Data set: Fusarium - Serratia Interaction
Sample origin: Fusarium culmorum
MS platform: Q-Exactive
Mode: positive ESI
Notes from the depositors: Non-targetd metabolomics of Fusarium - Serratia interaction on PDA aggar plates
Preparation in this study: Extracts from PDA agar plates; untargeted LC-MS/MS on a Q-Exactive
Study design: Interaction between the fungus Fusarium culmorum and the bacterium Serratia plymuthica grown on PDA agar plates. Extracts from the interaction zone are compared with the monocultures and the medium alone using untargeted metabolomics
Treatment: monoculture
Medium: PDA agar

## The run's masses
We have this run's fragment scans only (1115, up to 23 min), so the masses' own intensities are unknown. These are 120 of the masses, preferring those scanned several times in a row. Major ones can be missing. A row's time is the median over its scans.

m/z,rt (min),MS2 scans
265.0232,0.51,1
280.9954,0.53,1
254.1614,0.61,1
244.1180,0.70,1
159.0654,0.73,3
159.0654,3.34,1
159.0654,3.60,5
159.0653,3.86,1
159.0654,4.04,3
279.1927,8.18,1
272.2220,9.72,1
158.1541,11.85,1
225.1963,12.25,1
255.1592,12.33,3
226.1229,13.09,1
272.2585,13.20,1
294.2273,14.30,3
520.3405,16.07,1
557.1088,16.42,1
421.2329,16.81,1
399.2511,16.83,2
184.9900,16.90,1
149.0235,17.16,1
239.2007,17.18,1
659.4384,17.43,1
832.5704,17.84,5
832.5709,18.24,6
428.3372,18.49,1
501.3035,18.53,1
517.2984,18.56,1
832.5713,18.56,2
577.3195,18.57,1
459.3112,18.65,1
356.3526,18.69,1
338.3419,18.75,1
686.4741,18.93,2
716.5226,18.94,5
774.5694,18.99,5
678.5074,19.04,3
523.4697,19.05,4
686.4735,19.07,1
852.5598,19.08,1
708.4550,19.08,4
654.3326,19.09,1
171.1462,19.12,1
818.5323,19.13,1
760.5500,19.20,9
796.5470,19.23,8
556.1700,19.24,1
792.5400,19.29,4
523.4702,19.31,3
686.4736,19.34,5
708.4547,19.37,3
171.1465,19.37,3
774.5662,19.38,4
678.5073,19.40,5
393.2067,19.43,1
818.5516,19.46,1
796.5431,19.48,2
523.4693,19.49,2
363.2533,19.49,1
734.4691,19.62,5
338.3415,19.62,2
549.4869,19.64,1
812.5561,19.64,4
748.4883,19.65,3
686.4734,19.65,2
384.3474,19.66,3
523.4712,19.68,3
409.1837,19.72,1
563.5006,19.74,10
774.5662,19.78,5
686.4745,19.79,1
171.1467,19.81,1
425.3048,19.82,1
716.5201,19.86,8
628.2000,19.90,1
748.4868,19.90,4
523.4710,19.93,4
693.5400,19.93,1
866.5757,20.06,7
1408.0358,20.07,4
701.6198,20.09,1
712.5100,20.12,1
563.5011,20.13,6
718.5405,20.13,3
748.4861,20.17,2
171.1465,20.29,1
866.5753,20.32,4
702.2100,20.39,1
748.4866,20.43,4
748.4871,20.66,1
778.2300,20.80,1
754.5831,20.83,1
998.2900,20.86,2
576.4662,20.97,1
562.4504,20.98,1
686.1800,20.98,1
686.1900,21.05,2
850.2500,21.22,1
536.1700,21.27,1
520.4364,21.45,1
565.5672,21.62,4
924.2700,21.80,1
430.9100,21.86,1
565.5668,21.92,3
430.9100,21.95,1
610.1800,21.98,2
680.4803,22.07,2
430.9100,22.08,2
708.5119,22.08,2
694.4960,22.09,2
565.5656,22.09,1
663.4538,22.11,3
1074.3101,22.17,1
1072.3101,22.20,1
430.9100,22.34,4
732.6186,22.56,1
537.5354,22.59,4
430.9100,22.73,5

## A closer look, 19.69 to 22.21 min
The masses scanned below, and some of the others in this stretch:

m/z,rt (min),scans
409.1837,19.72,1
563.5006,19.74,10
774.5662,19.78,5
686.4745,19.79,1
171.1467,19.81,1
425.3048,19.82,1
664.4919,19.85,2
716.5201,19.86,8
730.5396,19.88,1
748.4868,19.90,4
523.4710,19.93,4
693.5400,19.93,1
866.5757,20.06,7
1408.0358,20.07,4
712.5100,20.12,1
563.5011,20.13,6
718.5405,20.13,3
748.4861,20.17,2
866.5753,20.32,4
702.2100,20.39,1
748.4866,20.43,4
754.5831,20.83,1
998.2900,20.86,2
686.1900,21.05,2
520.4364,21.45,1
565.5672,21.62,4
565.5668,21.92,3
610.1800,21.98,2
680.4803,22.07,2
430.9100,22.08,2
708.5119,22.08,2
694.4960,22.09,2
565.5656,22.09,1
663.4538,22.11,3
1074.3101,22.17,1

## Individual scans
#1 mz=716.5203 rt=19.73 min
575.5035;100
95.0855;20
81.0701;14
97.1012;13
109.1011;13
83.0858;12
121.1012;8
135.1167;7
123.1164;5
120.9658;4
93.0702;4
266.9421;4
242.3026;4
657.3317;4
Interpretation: Lipid: PE 34:2 (C39H74NO8P, [M+H]+).
Assigned peaks: 81.0701 C6H9+; 83.0858 C6H11+; 95.0855 C7H11+; 97.1012 C7H13+; 109.1011 C8H13+; 121.1012 C9H13+; 123.1164 C9H15+; 135.1167 C10H15+; 575.5035 C37H67O4+

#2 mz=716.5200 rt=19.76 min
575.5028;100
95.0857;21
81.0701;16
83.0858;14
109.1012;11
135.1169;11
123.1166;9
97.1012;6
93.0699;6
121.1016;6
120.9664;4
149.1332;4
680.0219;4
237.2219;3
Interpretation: Fragments are those of a phosphatidylethanolamine. Mass fits PE 34:2, C39H74NO8P, as [M+H]+.
Assigned peaks: 81.0701 C6H9+; 83.0858 C6H11+; 93.0699 C7H9+; 95.0857 C7H11+; 97.1012 C7H13+; 109.1012 C8H13+; 121.1016 C9H13+; 123.1166 C9H15+; 135.1169 C10H15+; 575.5028 C37H67O4+

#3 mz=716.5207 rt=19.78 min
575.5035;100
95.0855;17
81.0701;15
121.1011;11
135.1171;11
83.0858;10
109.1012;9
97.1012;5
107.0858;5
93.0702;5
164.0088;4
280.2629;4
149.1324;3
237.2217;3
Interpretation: Lipid: PE 34:2 (C39H74NO8P, [M+H]+).
Assigned peaks: 81.0701 C6H9+; 83.0858 C6H11+; 93.0702 C7H9+; 95.0855 C7H11+; 97.1012 C7H13+; 107.0858 C8H11+; 109.1012 C8H13+; 121.1011 C9H13+; 135.1171 C10H15+; 575.5035 C37H67O4+

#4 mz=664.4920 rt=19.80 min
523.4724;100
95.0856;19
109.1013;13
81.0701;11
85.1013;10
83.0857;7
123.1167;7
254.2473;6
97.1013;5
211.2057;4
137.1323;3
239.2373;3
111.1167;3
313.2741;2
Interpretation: Level 3: PE 30:0 | C35H70NO8P | [M+H]+. Sum composition; the individual chains are not resolved.
Assigned peaks: 81.0701 C6H9+; 83.0857 C6H11+; 85.1013 C6H13+; 95.0856 C7H11+; 97.1013 C7H13+; 109.1013 C8H13+; 123.1167 C9H15+; 254.2473 C16H32NO+; 523.4724 C33H63O4+

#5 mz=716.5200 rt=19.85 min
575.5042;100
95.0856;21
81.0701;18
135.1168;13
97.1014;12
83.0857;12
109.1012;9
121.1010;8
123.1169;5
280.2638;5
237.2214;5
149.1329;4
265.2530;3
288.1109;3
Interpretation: Fragments are those of a phosphatidylethanolamine. Mass fits PE 34:2, C39H74NO8P, as [M+H]+.
Assigned peaks: 81.0701 C6H9+; 83.0857 C6H11+; 95.0856 C7H11+; 97.1014 C7H13+; 109.1012 C8H13+; 121.1010 C9H13+; 123.1169 C9H15+; 135.1168 C10H15+; 149.1329 C11H17+; 237.2214 C16H29O+; 280.2638 C18H34NO+; 575.5042 C37H67O4+

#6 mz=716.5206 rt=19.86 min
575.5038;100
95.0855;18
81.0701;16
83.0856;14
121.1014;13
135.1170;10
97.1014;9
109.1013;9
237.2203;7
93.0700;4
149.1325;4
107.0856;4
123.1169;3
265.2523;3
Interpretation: Lipid: PE 34:2 (C39H74NO8P, [M+H]+).
Assigned peaks: 81.0701 C6H9+; 83.0856 C6H11+; 93.0700 C7H9+; 95.0855 C7H11+; 97.1014 C7H13+; 109.1013 C8H13+; 121.1014 C9H13+; 135.1170 C10H15+; 149.1325 C11H17+; 237.2203 C16H29O+; 575.5038 C37H67O4+

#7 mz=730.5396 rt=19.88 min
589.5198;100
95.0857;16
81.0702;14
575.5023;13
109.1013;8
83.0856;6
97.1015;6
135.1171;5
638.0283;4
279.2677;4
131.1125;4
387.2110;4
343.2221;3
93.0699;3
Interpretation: Lipid: PE 35:2 (C40H76NO8P, [M+H]+).
Assigned peaks: 81.0702 C6H9+; 83.0856 C6H11+; 95.0857 C7H11+; 97.1015 C7H13+; 109.1013 C8H13+; 135.1171 C10H15+; 575.5023 C37H67O4+; 589.5198 C38H69O4+

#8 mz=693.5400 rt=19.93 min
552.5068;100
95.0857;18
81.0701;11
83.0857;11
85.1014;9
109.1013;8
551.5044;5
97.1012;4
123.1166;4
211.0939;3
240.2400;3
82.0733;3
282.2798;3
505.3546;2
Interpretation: Ion formula probably C38H74N2NaO7+. This ion alone may not settle the call.

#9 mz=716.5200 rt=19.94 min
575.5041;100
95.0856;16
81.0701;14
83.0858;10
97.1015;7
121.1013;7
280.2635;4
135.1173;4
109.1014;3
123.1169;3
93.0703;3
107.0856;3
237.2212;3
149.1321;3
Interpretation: [M+H]+ of PE 34:2, C39H74NO8P (rule-based lipid annotation). Sum composition; the individual chains are not resolved.
Assigned peaks: 81.0701 C6H9+; 83.0858 C6H11+; 95.0856 C7H11+; 97.1015 C7H13+; 121.1013 C9H13+; 575.5041 C37H67O4+

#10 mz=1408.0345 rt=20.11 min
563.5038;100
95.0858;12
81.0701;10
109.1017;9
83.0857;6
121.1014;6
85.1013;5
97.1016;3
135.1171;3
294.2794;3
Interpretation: Composition C76H149N2O16P2+; not identified further. This ion alone may not settle the call. Much of the strong signal is not assigned to this ion.

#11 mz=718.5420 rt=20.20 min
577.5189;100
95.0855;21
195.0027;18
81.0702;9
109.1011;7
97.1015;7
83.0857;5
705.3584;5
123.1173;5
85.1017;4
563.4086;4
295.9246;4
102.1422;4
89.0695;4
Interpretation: Lipid: PE 34:1 (C39H76NO8P, [M+H]+).
Assigned peaks: 81.0702 C6H9+; 83.0857 C6H11+; 85.1017 C6H13+; 95.0855 C7H11+; 97.1015 C7H13+; 109.1011 C8H13+; 123.1173 C9H15+; 563.4086 C30H60O7P+; 577.5189 C37H69O4+

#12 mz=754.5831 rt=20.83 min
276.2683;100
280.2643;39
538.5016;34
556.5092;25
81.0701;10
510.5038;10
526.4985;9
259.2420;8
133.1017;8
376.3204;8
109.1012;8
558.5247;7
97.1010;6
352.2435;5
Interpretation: Likely formula C43H79NO9 ([M+H]+, ion C43H80NO9+).
Assigned peaks: 81.0701 C6H9+; 97.1010 C7H13+; 109.1012 C8H13+; 133.1017 C10H13+; 259.2420 C19H31+; 276.2683 C19H34N+; 280.2643 C18H34NO+; 376.3204 C24H42NO2+; 510.5038 C36H64N+; 526.4985 C36H64NO+; 556.5092 C37H66NO2+; 558.5247 C37H68NO2+

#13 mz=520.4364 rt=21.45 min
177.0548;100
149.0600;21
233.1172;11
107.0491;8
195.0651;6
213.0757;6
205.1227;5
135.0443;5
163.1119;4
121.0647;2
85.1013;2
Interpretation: Likely formula C32H54O4 ([M+NH4]+, ion C32H58NO4+).
Assigned peaks: 107.0491 C7H7O+; 135.0443 C8H7O2+; 149.0600 C9H9O2+; 163.1119 C11H15O+; 177.0548 C10H9O3+; 195.0651 C10H11O4+; 205.1227 C13H17O2+; 233.1172 C14H17O3+

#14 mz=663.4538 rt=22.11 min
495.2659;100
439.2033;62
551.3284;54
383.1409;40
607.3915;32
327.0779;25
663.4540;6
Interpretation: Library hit: Tris(2,4-di-tert-butylphenyl)phosphate; C42H63O4P; [M+H]+; CC(C)(C)c1ccc(OP(=O)(Oc2ccc(C(C)(C)C)cc2C(C)(C)C)Oc2ccc(C(C)(C)C)cc2C(C)(C)C)c(C(C)(C)C)c1.
Assigned peaks: 383.1409 C22H24O4P+; 439.2033 C26H32O4P+; 495.2659 C30H40O4P+; 551.3284 C34H48O4P+; 607.3915 C38H56O4P+; 663.4540 C42H64O4P+ (precursor)

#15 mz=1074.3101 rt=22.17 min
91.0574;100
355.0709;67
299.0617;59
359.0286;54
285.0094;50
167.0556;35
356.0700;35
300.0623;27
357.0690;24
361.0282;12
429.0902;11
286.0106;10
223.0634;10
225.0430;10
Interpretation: Reads as siloxane background ion.

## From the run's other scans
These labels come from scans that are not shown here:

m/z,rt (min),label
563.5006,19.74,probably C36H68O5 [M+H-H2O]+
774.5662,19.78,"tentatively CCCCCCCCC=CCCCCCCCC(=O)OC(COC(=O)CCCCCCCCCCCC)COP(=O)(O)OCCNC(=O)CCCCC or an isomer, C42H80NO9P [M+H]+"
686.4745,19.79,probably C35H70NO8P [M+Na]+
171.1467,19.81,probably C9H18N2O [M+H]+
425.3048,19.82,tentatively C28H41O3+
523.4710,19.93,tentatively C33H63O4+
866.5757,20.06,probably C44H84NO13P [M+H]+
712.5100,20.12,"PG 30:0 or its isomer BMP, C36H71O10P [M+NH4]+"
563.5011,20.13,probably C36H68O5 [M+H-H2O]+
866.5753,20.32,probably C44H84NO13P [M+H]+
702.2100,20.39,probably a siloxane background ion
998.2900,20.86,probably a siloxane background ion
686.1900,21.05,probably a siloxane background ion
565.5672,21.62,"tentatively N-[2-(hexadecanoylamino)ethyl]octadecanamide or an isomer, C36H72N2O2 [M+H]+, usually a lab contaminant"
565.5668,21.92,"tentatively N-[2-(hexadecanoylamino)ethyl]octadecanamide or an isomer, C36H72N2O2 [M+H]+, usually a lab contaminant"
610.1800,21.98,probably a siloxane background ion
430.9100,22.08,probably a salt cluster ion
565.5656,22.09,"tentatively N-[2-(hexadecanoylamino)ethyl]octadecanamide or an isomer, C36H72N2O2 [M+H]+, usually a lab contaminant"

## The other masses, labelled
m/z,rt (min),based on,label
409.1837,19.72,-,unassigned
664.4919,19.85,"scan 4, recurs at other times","PE 30:0, C35H70NO8P [M+H]+ (perhaps background, or a peak's tail)"
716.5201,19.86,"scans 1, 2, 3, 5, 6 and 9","PE 34:2, C39H74NO8P [M+H]+"
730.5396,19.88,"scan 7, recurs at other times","PE 35:2, C40H76NO8P [M+H]+ (perhaps background, or a peak's tail)"
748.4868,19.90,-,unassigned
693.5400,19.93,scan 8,tentatively C38H74N2NaO7+
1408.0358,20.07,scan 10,probably C76H149N2O16P2+ (the spectrum may be mixed)
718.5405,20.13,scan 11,"PE 34:1, C39H76NO8P [M+H]+"
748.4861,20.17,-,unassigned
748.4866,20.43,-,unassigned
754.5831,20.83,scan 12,probably C43H79NO9 [M+H]+
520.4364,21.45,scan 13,probably C32H54O4 [M+NH4]+
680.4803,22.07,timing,"probably [M+NH4]+ of the molecule that gives 663.4538 (putatively Tris(2,4-di-tert-butylphenyl)phosphate), usually a lab contaminant"
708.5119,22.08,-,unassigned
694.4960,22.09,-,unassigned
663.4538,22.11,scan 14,"putatively Tris(2,4-di-tert-butylphenyl)phosphate, C42H63O4P [M+H]+, usually a lab contaminant"
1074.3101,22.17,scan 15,probably a siloxane background ion

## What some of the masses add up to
- At 22.11 min, 2 masses probably come from one molecule, putatively Tris(2,4-di-tert-butylphenyl)phosphate (C42H63O4P), usually a lab contaminant: 663.4538 [M+H]+ and 680.4803 [M+NH4]+.